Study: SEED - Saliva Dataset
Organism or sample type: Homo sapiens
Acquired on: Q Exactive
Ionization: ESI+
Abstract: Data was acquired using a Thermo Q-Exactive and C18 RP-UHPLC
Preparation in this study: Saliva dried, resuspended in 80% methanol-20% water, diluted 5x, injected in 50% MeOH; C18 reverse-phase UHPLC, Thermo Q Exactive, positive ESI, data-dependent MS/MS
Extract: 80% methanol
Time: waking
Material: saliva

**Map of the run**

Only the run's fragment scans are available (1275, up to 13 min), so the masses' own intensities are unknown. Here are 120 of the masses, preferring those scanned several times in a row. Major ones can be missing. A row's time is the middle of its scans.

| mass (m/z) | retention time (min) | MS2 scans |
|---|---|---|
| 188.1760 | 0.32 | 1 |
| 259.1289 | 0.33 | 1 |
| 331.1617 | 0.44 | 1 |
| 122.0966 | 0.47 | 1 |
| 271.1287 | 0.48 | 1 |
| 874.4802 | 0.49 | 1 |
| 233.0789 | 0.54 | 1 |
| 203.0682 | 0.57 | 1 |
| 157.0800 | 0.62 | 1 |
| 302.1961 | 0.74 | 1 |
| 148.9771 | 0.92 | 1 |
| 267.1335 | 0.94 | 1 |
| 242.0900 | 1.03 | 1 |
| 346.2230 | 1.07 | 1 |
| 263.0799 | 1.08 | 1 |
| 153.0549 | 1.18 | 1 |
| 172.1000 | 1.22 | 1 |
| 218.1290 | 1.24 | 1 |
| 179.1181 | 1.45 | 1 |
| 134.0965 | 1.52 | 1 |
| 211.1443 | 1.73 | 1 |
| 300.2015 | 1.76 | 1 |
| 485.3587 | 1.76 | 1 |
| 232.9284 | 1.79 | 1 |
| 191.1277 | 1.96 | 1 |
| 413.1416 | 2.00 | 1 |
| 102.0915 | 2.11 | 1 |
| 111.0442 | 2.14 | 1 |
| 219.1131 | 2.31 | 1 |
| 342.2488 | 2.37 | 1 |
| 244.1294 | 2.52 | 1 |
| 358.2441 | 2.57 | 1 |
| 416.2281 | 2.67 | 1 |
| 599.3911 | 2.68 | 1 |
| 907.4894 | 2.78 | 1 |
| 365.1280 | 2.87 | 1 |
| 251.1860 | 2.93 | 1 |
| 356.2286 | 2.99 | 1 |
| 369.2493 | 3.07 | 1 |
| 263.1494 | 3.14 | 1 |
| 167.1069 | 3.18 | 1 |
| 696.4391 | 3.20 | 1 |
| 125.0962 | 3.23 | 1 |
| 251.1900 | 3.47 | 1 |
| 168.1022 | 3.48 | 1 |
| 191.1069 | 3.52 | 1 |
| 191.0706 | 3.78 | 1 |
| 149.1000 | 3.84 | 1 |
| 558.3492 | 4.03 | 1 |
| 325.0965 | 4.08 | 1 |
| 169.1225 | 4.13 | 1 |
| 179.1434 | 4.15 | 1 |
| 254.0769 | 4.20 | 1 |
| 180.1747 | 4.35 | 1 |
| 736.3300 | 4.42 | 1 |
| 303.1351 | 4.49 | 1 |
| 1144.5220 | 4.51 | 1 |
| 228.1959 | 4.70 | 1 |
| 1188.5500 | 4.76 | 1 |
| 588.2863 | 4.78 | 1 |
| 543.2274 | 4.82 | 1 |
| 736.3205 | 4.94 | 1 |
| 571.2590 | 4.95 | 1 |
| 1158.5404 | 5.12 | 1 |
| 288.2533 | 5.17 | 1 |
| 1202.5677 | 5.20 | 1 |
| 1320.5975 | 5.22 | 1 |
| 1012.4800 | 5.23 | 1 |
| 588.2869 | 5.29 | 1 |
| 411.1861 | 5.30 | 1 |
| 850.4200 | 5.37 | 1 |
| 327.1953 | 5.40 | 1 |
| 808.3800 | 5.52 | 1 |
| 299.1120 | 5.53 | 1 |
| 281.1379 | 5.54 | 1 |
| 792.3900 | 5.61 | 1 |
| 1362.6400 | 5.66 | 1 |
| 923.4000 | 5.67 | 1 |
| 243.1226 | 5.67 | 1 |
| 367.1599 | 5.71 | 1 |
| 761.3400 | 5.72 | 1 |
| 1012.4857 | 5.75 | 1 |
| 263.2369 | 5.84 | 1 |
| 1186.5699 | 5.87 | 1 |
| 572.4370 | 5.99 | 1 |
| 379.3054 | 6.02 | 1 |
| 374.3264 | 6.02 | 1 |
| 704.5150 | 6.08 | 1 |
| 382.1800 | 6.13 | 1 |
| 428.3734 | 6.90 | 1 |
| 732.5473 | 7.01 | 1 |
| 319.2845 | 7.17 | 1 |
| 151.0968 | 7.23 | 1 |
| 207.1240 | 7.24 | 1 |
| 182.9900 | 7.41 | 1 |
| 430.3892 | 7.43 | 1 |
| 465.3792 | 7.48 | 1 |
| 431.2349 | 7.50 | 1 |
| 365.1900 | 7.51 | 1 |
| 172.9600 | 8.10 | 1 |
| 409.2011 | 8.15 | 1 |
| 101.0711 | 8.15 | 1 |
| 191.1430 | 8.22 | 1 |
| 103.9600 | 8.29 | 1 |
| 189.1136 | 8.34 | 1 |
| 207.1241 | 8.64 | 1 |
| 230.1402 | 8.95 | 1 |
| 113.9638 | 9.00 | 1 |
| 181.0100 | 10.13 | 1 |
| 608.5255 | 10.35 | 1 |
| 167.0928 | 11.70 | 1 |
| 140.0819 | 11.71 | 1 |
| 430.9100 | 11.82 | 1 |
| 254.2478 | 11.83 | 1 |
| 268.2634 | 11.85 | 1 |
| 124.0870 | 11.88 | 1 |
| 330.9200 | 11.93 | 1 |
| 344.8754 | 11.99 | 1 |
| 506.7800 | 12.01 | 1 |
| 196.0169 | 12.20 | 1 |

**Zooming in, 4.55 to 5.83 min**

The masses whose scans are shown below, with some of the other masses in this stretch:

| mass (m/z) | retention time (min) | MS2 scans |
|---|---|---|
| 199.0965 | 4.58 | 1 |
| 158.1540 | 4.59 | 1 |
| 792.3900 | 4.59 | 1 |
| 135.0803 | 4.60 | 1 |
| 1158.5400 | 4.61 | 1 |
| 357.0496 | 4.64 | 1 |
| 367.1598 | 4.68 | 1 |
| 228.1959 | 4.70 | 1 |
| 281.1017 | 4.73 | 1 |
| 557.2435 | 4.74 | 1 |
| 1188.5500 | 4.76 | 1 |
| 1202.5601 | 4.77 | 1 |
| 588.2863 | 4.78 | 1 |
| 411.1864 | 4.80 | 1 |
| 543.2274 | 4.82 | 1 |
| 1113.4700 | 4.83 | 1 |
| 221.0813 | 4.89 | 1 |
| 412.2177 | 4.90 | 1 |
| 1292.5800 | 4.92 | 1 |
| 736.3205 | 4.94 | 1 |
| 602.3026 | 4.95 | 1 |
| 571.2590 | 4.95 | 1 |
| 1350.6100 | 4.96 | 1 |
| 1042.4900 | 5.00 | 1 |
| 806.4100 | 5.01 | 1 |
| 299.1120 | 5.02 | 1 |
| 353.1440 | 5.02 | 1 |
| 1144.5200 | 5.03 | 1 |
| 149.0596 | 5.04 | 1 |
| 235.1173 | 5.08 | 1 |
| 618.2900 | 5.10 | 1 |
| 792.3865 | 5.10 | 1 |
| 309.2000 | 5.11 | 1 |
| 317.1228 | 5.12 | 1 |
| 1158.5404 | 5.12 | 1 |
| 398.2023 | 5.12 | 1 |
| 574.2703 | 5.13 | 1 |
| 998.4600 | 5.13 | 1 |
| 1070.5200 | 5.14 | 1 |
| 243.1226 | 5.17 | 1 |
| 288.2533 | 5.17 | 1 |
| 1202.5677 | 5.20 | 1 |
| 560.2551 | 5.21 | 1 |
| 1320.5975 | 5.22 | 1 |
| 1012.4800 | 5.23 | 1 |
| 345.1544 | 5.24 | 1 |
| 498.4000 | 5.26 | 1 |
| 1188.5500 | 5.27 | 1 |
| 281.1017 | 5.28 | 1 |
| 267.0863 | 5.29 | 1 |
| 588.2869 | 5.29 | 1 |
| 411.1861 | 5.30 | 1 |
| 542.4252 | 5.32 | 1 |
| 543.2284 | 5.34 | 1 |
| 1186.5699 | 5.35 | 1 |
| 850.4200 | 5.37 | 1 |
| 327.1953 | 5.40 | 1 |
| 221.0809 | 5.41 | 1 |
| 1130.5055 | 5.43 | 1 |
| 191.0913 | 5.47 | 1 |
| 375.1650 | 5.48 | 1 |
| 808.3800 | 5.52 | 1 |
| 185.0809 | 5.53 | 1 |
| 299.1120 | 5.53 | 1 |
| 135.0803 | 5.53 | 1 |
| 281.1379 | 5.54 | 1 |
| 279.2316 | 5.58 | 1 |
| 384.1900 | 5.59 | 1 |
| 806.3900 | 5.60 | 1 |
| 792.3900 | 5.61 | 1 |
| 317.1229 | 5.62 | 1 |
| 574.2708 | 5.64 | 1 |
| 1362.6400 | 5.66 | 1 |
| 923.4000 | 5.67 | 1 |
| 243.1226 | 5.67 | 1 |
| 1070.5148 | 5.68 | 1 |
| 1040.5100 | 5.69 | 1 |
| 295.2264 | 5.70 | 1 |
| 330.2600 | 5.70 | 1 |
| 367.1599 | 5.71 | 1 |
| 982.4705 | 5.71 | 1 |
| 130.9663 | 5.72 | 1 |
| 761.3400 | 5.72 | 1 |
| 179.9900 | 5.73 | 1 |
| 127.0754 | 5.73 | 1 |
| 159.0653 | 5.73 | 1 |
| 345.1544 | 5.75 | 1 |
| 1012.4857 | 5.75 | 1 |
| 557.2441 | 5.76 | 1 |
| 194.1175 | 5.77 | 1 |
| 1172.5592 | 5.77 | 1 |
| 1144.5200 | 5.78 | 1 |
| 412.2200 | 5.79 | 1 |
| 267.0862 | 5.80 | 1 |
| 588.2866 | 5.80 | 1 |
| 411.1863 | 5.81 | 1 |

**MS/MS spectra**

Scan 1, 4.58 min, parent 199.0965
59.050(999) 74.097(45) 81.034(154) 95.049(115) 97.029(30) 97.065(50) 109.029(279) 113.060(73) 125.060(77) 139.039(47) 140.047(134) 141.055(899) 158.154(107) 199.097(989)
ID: Composition C10H15O4+; not identified further.
Peak assignments:
  59.050: C3H7O+
  81.034: C5H5O+
  95.049: C6H7O+
  97.065: C6H9O+
  109.029: C6H5O2+ (loss of C4H10O2)
  113.060: C6H9O2+ (loss of C4H6O2)
  125.060: C7H9O2+ (loss of C3H6O2)
  139.039: C7H7O3+ (loss of C3H8O)
  140.047: C7H8O3+•
  141.055: C7H9O3+ (loss of C3H6O)
  199.097: C10H15O4+ (precursor)

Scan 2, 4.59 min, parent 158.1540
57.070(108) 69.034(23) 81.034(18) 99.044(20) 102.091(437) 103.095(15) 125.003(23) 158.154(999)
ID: C9H20NO+; most likely C9H19NO as [M+H]+. No structure assigned.
Peak assignments:
  57.070: C4H9+
  69.034: C4H5O+
  102.091: C5H12NO+ (loss of C4H8)
  158.154: C9H20NO+ (precursor)

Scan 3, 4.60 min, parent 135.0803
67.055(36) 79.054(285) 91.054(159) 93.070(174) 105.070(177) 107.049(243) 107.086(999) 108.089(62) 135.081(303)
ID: C9H11O+; most likely C9H10O as [M+H]+. No structure assigned. Likely class: Benzene and substituted derivatives.
Ranked candidates for C9H10O [M+H]+:
  3,4-Dimethylbenzaldehyde, Cc1ccc(C=O)cc1C: 15%
  2,4-Dimethylbenzaldehyde, Cc1ccc(C=O)c(C)c1: 7%
  3,5-Dimethylbenzaldehyde, Cc1cc(C)cc(C=O)c1: 4%
  something else: 74%
Peak assignments:
  79.054: C6H7+ (loss of C3H4O)
  91.054: C7H7+ (loss of C2H4O)
  93.070: C7H9+ (loss of C2H2O)
  105.070: C8H9+ (loss of CH2O)
  107.049: C7H7O+ (loss of C2H4)
  107.086: C8H11+ (loss of CO)
  135.081: C9H11O+ (precursor)

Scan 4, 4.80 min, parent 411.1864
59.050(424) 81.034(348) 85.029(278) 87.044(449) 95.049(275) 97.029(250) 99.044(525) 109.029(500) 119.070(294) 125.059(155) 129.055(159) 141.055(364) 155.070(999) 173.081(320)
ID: Best ion formula, uncertain: C17H31O11+.
Peak assignments:
  59.050: C3H7O+
  81.034: C5H5O+
  85.029: C4H5O2+
  87.044: C4H7O2+
  95.049: C6H7O+
  97.029: C5H5O2+
  99.044: C5H7O2+
  109.029: C6H5O2+
  119.070: C5H11O3+
  125.059: C7H9O2+
  129.055: C6H9O3+
  141.055: C7H9O3+
  155.070: C8H11O3+
  173.081: C8H13O4+

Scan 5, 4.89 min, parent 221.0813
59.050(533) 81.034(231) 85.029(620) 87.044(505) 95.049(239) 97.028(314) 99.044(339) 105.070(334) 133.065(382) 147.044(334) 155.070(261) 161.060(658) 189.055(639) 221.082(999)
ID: Composition C12H13O4+; not identified further.
Peak assignments:
  59.050: C3H7O+
  81.034: C5H5O+
  85.029: C4H5O2+
  87.044: C4H7O2+
  95.049: C6H7O+
  97.028: C5H5O2+
  99.044: C5H7O2+
  105.070: C8H9+
  133.065: C9H9O+ (loss of C3H4O3)
  147.044: C9H7O2+ (loss of C3H6O2)
  155.070: C8H11O3+ (loss of C4H2O)
  161.060: C10H9O2+ (loss of C2H4O2)
  189.055: C11H9O3+ (loss of CH4O)
  221.082: C12H13O4+ (precursor)

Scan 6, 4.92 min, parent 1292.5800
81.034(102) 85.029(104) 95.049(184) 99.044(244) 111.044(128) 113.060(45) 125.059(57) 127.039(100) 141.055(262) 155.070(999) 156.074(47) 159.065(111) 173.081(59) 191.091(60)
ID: Low-mass fragments fit 173.081 C8H13O4+, 155.070 C8H11O3+, 141.055 C7H9O3+, 127.039 C6H7O3+, 111.044 C6H7O2+, 99.044 C5H7O2+, 95.049 C6H7O+, 85.029 C4H5O2+, 81.034 C5H5O+. No confident formula. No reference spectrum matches.

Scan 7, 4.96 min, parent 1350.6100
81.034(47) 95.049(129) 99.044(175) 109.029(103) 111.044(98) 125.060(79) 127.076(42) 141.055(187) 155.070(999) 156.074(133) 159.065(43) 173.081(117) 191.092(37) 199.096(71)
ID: Low-mass fragments fit 173.081 C8H13O4+, 155.070 C8H11O3+, 141.055 C7H9O3+, 125.060 C7H9O2+, 111.044 C6H7O2+, 109.029 C6H5O2+, 99.044 C5H7O2+, 95.049 C6H7O+. No confident formula. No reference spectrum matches.

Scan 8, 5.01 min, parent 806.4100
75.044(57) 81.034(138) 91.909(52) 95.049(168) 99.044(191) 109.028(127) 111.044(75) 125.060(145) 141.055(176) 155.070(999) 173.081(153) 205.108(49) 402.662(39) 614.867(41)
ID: Low-mass fragments fit 155.070 C8H11O3+, 141.055 C7H9O3+, 125.060 C7H9O2+, 111.044 C6H7O2+, 109.028 C6H5O2+, 99.044 C5H7O2+, 95.049 C6H7O+, 81.034 C5H5O+, 75.044 C3H7O2+. No confident formula. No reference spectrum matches.

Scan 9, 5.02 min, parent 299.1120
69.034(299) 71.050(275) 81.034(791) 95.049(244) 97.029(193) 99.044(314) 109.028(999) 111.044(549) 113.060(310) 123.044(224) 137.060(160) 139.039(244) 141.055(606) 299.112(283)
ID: Best ion formula, uncertain: C14H19O7+.
Peak assignments:
  69.034: C4H5O+
  71.050: C4H7O+
  81.034: C5H5O+
  95.049: C6H7O+
  97.029: C5H5O2+
  99.044: C5H7O2+
  109.028: C6H5O2+
  111.044: C6H7O2+
  113.060: C6H9O2+
  123.044: C7H7O2+
  137.060: C8H9O2+
  139.039: C7H7O3+
  141.055: C7H9O3+
  299.112: C14H19O7+ (precursor)

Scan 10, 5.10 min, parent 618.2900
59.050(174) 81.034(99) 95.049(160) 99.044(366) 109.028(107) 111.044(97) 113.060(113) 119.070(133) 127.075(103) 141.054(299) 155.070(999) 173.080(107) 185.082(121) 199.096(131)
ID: Low-mass fragments fit 155.070 C8H11O3+, 119.070 C5H11O3+, 113.060 C6H9O2+, 111.044 C6H7O2+, 99.044 C5H7O2+, 95.049 C6H7O+, 81.034 C5H5O+, 59.050 C3H7O+. No confident formula. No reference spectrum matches.

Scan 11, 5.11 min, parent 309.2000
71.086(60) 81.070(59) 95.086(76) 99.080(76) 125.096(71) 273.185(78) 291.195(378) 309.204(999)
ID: Low-mass fragments fit 125.096 C8H13O+, 95.086 C7H11+, 81.070 C6H9+, 71.086 C5H11+. No confident formula. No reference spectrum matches.

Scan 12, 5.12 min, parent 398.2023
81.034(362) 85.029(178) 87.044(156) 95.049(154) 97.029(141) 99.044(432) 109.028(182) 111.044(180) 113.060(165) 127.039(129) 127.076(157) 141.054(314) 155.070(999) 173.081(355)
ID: C16H32NO10+; most likely C16H28O10 as [M+NH4]+. No structure assigned.
Peak assignments:
  81.034: C5H5O+
  85.029: C4H5O2+
  87.044: C4H7O2+
  95.049: C6H7O+
  97.029: C5H5O2+
  99.044: C5H7O2+
  109.028: C6H5O2+
  111.044: C6H7O2+
  113.060: C6H9O2+
  127.039: C6H7O3+
  127.076: C7H11O2+
  141.054: C7H9O3+
  155.070: C8H11O3+
  173.081: C8H13O4+

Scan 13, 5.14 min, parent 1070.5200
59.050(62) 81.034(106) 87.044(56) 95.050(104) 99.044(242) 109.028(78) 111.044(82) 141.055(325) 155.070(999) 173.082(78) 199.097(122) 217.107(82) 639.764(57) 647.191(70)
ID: Low-mass fragments fit 155.070 C8H11O3+, 141.055 C7H9O3+, 111.044 C6H7O2+, 109.028 C6H5O2+, 99.044 C5H7O2+, 95.050 C6H7O+, 87.044 C4H7O2+, 81.034 C5H5O+, 59.050 C3H7O+. No confident formula. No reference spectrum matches.

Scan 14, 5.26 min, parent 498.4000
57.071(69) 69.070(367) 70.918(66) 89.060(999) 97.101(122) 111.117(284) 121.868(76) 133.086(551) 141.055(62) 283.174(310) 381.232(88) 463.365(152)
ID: C25H56NO8+; most likely C25H52O8 as [M+NH4]+. No structure assigned.
Ranked candidates for C25H52O8 [M+NH4]+:
  CCCCCCCCCCCC(O)COCCOCCOCCOCCOCCOCCO (in silico): 8%
  CCCCCCCCCCC(O)CCOCCOCCOCCOCCOCCOCCO (in silico): 5%
  something else: 87%
Peak assignments:
  57.071: C4H9+
  69.070: C5H9+
  89.060: C4H9O2+
  97.101: C7H13+
  111.117: C8H15+
  133.086: C6H13O3+
  141.055: C7H9O3+
  283.174: C12H27O7+
  463.365: C25H51O7+ (loss of H2O + NH3)

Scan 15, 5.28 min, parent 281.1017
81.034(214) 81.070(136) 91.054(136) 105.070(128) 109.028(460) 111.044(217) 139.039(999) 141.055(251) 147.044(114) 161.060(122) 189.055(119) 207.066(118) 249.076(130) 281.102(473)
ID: Best ion formula, uncertain: C14H17O6+.
Peak assignments:
  81.034: C5H5O+
  81.070: C6H9+
  91.054: C7H7+
  105.070: C8H9+
  109.028: C6H5O2+
  111.044: C6H7O2+
  139.039: C7H7O3+
  141.055: C7H9O3+
  147.044: C9H7O2+
  161.060: C10H9O2+
  189.055: C11H9O3+ (loss of C3H8O3)
  207.066: C11H11O4+ (loss of C3H6O2)
  249.076: C13H13O5+ (loss of CH4O)
  281.102: C14H17O6+ (precursor)

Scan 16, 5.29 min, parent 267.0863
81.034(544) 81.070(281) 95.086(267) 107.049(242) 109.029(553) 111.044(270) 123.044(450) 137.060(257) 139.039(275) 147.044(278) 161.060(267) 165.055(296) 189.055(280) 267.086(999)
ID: Best ion formula, uncertain: C13H15O6+.
Peak assignments:
  81.034: C5H5O+
  81.070: C6H9+
  95.086: C7H11+
  107.049: C7H7O+
  109.029: C6H5O2+
  111.044: C6H7O2+
  123.044: C7H7O2+
  137.060: C8H9O2+
  139.039: C7H7O3+
  147.044: C9H7O2+
  161.060: C10H9O2+
  165.055: C9H9O3+
  189.055: C11H9O3+ (loss of C2H6O3)
  267.086: C13H15O6+ (precursor)

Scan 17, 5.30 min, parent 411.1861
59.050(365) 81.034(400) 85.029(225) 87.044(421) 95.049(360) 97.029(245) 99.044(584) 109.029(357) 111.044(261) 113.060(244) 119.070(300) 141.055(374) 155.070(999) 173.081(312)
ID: Best ion formula, uncertain: C17H31O11+.
Peak assignments:
  59.050: C3H7O+
  81.034: C5H5O+
  85.029: C4H5O2+
  87.044: C4H7O2+
  95.049: C6H7O+
  97.029: C5H5O2+
  99.044: C5H7O2+
  109.029: C6H5O2+
  111.044: C6H7O2+
  113.060: C6H9O2+
  119.070: C5H11O3+
  141.055: C7H9O3+
  155.070: C8H11O3+
  173.081: C8H13O4+

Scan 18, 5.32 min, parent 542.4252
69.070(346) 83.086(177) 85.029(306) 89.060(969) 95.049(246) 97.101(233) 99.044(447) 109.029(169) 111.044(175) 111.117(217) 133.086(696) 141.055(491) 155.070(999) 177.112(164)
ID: Best ion formula, uncertain: C27H60NO9+.
Peak assignments:
  69.070: C5H9+
  83.086: C6H11+
  85.029: C4H5O2+
  89.060: C4H9O2+
  95.049: C6H7O+
  97.101: C7H13+
  99.044: C5H7O2+
  109.029: C6H5O2+
  111.044: C6H7O2+
  111.117: C8H15+
  133.086: C6H13O3+
  141.055: C7H9O3+
  155.070: C8H11O3+
  177.112: C8H17O4+

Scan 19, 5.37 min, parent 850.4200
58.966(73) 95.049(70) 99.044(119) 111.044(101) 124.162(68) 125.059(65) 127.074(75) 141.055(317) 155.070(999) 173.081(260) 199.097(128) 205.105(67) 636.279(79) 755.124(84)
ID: Low-mass fragments fit 155.070 C8H11O3+, 141.055 C7H9O3+, 111.044 C6H7O2+, 99.044 C5H7O2+, 95.049 C6H7O+. No confident formula. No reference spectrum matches.

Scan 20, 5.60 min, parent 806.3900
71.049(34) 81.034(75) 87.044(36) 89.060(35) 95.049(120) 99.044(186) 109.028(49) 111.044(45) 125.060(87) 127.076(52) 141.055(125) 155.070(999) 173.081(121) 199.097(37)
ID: Low-mass fragments fit 173.081 C8H13O4+, 155.070 C8H11O3+, 141.055 C7H9O3+, 127.076 C7H11O2+, 125.060 C7H9O2+, 99.044 C5H7O2+, 95.049 C6H7O+, 81.034 C5H5O+. No confident formula. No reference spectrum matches.

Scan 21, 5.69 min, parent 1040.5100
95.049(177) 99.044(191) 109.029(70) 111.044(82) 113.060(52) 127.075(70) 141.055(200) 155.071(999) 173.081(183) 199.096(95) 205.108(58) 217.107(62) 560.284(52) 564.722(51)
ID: Low-mass fragments fit 155.071 C8H11O3+, 141.055 C7H9O3+, 127.075 C7H11O2+, 113.060 C6H9O2+, 111.044 C6H7O2+, 109.029 C6H5O2+, 99.044 C5H7O2+, 95.049 C6H7O+. No confident formula. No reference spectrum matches.

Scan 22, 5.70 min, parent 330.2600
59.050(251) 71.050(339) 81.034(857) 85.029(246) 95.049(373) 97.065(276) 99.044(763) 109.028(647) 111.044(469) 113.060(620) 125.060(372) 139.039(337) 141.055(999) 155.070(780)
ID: Low-mass fragments fit 125.060 C7H9O2+, 113.060 C6H9O2+, 111.044 C6H7O2+, 109.028 C6H5O2+, 99.044 C5H7O2+, 97.065 C6H9O+, 95.049 C6H7O+, 85.029 C4H5O2+, 81.034 C5H5O+, 71.050 C4H7O+, 59.050 C3H7O+. No confident formula. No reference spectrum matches.

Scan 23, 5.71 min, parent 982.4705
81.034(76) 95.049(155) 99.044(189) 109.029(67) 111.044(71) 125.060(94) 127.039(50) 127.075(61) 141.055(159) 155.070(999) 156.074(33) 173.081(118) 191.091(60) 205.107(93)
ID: Low-mass fragments fit 155.070 C8H11O3+, 141.055 C7H9O3+, 127.075 C7H11O2+, 127.039 C6H7O3+, 125.060 C7H9O2+, 111.044 C6H7O2+, 109.029 C6H5O2+, 99.044 C5H7O2+, 95.049 C6H7O+, 81.034 C5H5O+. No confident formula. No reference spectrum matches.

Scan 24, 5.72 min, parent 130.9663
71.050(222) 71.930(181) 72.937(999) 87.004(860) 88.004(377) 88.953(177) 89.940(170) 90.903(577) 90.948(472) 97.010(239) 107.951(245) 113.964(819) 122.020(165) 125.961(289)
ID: Likely iron adduct ion: FeC2H5NO2+.

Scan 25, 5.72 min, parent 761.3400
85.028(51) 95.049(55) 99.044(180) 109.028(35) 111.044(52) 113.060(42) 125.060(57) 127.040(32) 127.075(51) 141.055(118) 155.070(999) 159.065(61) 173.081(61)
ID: Low-mass fragments fit 155.070 C8H11O3+, 141.055 C7H9O3+, 127.075 C7H11O2+, 125.060 C7H9O2+, 111.044 C6H7O2+, 99.044 C5H7O2+, 95.049 C6H7O+, 85.028 C4H5O2+. No confident formula. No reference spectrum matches.

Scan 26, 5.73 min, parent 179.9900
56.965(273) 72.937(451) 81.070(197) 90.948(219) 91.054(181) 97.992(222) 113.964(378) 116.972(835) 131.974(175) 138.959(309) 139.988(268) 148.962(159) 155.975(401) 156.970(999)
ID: Reads as inorganic or metal-containing ion.

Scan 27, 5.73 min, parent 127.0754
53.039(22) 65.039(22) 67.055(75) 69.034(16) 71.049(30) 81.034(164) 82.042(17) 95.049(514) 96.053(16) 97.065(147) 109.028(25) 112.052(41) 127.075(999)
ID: C7H11O2+; most likely C7H10O2 as [M+H]+. No structure assigned.
Peak assignments:
  53.039: C4H5+ (loss of C3H6O2)
  65.039: C5H5+ (loss of C2H6O2)
  67.055: C5H7+ (loss of C2H4O2)
  71.049: C4H7O+ (loss of C3H4O)
  81.034: C5H5O+ (loss of C2H6O)
  95.049: C6H7O+ (loss of CH4O)
  97.065: C6H9O+ (loss of CH2O)
  127.075: C7H11O2+ (precursor)

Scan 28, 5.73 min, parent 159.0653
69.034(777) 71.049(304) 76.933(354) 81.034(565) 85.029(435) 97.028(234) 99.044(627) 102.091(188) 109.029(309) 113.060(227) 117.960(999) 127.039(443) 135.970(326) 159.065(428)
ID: C7H11O4+; most likely C7H10O4 as [M+H]+. No structure assigned.
Peak assignments:
  69.034: C4H5O+ (loss of C3H6O3)
  71.049: C4H7O+ (loss of C3H4O3)
  81.034: C5H5O+ (loss of C2H6O3)
  85.029: C4H5O2+ (loss of C3H6O2)
  97.028: C5H5O2+ (loss of C2H6O2)
  99.044: C5H7O2+ (loss of C2H4O2)
  109.029: C6H5O2+
  113.060: C6H9O2+ (loss of CH2O2)
  127.039: C6H7O3+ (loss of CH4O)
  159.065: C7H11O4+ (precursor)

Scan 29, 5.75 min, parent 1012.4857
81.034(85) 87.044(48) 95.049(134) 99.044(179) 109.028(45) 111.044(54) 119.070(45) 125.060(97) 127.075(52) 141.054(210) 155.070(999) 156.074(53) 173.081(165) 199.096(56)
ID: Low-mass fragments fit 155.070 C8H11O3+, 127.075 C7H11O2+, 125.060 C7H9O2+, 111.044 C6H7O2+, 99.044 C5H7O2+, 95.049 C6H7O+, 81.034 C5H5O+. No confident formula. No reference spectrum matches.

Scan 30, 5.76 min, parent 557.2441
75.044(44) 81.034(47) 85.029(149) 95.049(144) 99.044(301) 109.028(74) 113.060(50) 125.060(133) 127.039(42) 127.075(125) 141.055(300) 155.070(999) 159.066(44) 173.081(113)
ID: C23H41O15+; most likely C23H40O15 as [M+H]+. No structure assigned.
Peak assignments:
  75.044: C3H7O2+
  81.034: C5H5O+
  85.029: C4H5O2+
  95.049: C6H7O+
  99.044: C5H7O2+
  109.028: C6H5O2+
  113.060: C6H9O2+
  125.060: C7H9O2+
  127.039: C6H7O3+
  127.075: C7H11O2+
  141.055: C7H9O3+
  155.070: C8H11O3+
  159.066: C7H11O4+
  173.081: C8H13O4+

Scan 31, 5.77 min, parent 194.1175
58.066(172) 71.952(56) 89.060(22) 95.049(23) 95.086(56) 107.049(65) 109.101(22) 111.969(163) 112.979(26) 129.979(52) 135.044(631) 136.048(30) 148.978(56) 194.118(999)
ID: [M]+ of C11H16NO2; best candidate, uncertain: (4-carboxyphenyl)methyl-trimethylazanium, C[N+](C)(C)Cc1ccc(C(=O)O)cc1.
Ranked candidates for C11H16NO2 [M]+:
  (4-carboxyphenyl)methyl-trimethylazanium, C[N+](C)(C)Cc1ccc(C(=O)O)cc1: 50%
  something else: 50%
Peak assignments:
  58.066: C3H8N+
  95.086: C7H11+ (loss of C4H5NO2)
  107.049: C7H7O+ (loss of C4H9NO)
  135.044: C8H7O2+ (loss of C3H9N)
  194.118: C11H16NO2+ (precursor)

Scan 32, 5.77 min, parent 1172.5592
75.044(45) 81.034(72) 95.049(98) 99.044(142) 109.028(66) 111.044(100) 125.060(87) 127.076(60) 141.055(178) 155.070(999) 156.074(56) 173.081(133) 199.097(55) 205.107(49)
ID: Low-mass fragments fit 173.081 C8H13O4+, 155.070 C8H11O3+, 141.055 C7H9O3+, 127.076 C7H11O2+, 125.060 C7H9O2+, 111.044 C6H7O2+, 109.028 C6H5O2+, 99.044 C5H7O2+, 95.049 C6H7O+, 81.034 C5H5O+. No confident formula. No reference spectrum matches.

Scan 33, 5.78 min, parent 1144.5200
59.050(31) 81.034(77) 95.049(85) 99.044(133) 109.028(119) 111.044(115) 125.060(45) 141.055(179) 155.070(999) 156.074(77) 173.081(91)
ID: Best ion formula, uncertain: C54H82NO25+. This ion alone may not settle the call.
Peak assignments:
  81.034: C5H5O+
  95.049: C6H7O+
  99.044: C5H7O2+
  109.028: C6H5O2+
  111.044: C6H7O2+
  125.060: C7H9O2+
  141.055: C7H9O3+
  155.070: C8H11O3+
  173.081: C8H13O4+

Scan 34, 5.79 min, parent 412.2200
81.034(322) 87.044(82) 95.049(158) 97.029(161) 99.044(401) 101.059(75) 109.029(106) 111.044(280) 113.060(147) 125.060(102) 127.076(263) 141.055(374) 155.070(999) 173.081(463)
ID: C17H34NO10+; most likely C17H30O10 as [M+NH4]+. No structure assigned.
Peak assignments:
  81.034: C5H5O+
  87.044: C4H7O2+
  95.049: C6H7O+
  97.029: C5H5O2+
  99.044: C5H7O2+
  101.059: C5H9O2+
  109.029: C6H5O2+
  111.044: C6H7O2+
  113.060: C6H9O2+
  125.060: C7H9O2+
  127.076: C7H11O2+
  141.055: C7H9O3+
  155.070: C8H11O3+
  173.081: C8H13O4+

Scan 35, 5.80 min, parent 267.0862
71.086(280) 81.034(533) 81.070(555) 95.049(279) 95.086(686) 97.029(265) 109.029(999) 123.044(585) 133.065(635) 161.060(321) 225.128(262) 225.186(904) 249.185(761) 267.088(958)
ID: Best ion formula, uncertain: C13H15O6+. This ion alone may not settle the call.
Peak assignments:
  71.086: C5H11+
  81.034: C5H5O+
  81.070: C6H9+
  95.049: C6H7O+
  95.086: C7H11+
  97.029: C5H5O2+
  109.029: C6H5O2+
  123.044: C7H7O2+
  133.065: C9H9O+
  161.060: C10H9O2+
  267.088: C13H15O6+ (precursor)

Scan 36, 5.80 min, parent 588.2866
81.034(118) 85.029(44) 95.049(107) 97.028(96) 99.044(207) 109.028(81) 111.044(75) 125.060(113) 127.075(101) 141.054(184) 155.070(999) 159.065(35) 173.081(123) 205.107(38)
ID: Best ion formula, uncertain: C24H46NO15+.
Peak assignments:
  81.034: C5H5O+
  85.029: C4H5O2+
  95.049: C6H7O+
  97.028: C5H5O2+
  99.044: C5H7O2+
  109.028: C6H5O2+
  111.044: C6H7O2+
  125.060: C7H9O2+
  127.075: C7H11O2+
  141.054: C7H9O3+
  155.070: C8H11O3+
  173.081: C8H13O4+

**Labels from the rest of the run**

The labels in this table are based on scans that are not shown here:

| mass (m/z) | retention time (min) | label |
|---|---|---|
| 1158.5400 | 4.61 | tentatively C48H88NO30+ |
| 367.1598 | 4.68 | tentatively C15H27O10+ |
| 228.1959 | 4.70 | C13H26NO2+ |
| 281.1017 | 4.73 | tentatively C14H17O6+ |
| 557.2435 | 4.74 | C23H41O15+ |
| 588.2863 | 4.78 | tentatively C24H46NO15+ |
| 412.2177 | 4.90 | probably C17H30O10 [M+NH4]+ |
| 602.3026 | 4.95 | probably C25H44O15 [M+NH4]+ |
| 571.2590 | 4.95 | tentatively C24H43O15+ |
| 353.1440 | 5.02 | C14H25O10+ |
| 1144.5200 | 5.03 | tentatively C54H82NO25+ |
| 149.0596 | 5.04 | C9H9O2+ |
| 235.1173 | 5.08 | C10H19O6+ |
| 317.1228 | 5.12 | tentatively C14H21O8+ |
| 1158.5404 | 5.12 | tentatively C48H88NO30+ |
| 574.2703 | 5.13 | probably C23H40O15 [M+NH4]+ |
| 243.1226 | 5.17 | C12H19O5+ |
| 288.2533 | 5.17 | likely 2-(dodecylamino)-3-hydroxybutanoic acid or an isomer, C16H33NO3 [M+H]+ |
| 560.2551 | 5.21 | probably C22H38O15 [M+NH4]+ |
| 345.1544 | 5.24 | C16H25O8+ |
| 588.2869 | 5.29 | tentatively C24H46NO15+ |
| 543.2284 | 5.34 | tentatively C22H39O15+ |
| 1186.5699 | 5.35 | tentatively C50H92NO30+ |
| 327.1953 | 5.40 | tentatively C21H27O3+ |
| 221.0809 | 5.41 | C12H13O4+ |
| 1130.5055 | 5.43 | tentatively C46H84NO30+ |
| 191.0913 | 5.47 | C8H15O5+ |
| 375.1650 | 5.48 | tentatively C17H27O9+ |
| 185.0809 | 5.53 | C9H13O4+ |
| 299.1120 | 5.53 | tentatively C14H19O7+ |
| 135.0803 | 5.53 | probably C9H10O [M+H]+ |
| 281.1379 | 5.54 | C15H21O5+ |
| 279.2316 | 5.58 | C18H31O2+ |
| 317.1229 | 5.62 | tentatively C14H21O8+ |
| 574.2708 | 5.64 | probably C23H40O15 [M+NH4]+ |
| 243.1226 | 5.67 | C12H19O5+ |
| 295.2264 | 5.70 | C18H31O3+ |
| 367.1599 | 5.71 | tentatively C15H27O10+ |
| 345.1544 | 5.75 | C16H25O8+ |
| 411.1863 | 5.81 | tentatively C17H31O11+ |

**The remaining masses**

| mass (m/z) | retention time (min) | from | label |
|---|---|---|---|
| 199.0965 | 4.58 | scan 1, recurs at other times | C10H15O4+ (perhaps background, or a peak's tail) |
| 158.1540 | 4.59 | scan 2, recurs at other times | probably C9H19NO [M+H]+ (perhaps background, or a peak's tail) |
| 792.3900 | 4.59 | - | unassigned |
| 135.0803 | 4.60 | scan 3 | probably C9H10O [M+H]+ |
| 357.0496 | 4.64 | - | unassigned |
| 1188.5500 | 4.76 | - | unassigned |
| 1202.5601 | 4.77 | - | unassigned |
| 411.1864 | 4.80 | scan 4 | tentatively C17H31O11+ |
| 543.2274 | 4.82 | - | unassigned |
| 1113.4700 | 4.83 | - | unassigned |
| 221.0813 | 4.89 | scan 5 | C12H13O4+ |
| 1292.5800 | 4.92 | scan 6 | unassigned |
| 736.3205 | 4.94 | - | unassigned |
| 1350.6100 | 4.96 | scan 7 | unassigned |
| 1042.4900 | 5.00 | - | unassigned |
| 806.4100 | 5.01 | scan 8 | unassigned |
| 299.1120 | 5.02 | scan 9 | tentatively C14H19O7+ |
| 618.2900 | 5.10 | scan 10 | unassigned |
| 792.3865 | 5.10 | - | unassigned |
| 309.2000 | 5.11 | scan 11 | unassigned |
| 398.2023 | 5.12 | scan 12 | probably C16H28O10 [M+NH4]+ |
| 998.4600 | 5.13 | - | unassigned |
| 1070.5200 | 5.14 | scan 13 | unassigned |
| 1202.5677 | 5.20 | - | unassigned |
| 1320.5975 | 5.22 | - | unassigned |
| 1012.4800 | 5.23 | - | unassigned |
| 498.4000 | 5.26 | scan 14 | probably C25H52O8 [M+NH4]+ |
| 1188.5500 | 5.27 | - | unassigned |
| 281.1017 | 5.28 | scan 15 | tentatively C14H17O6+ |
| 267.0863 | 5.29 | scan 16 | tentatively C13H15O6+ |
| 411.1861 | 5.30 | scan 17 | tentatively C17H31O11+ |
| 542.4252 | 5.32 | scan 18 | tentatively C27H60NO9+ |
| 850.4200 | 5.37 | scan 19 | unassigned |
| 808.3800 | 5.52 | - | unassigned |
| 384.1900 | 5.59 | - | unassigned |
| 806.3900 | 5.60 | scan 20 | unassigned |
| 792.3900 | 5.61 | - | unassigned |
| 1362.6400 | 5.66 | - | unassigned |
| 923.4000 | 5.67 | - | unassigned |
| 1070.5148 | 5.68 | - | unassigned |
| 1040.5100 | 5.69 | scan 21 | unassigned |
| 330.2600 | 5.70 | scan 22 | unassigned |
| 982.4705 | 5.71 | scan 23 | unassigned |
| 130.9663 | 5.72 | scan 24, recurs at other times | probably an iron adduct ion (perhaps background, or a peak's tail) |
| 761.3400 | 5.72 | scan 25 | unassigned |
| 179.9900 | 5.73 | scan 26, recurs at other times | probably an inorganic or metal-containing ion (perhaps background, or a peak's tail) |
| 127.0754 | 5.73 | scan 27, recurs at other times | probably C7H10O2 [M+H]+ (perhaps background, or a peak's tail) |
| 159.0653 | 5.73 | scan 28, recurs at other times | probably C7H10O4 [M+H]+ (perhaps background, or a peak's tail) |
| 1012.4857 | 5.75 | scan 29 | unassigned |
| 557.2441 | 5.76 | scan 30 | probably C23H40O15 [M+H]+ |
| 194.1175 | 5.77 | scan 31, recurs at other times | tentatively (4-carboxyphenyl)methyl-trimethylazanium, C11H16NO2 [M]+, usually a lab contaminant (perhaps background, or a peak's tail) |
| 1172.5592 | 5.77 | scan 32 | unassigned |
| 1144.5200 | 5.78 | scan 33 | tentatively C54H82NO25+ |
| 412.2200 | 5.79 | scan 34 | probably C17H30O10 [M+NH4]+ |
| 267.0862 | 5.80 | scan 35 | tentatively C13H15O6+ |
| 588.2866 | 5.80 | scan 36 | tentatively C24H46NO15+ |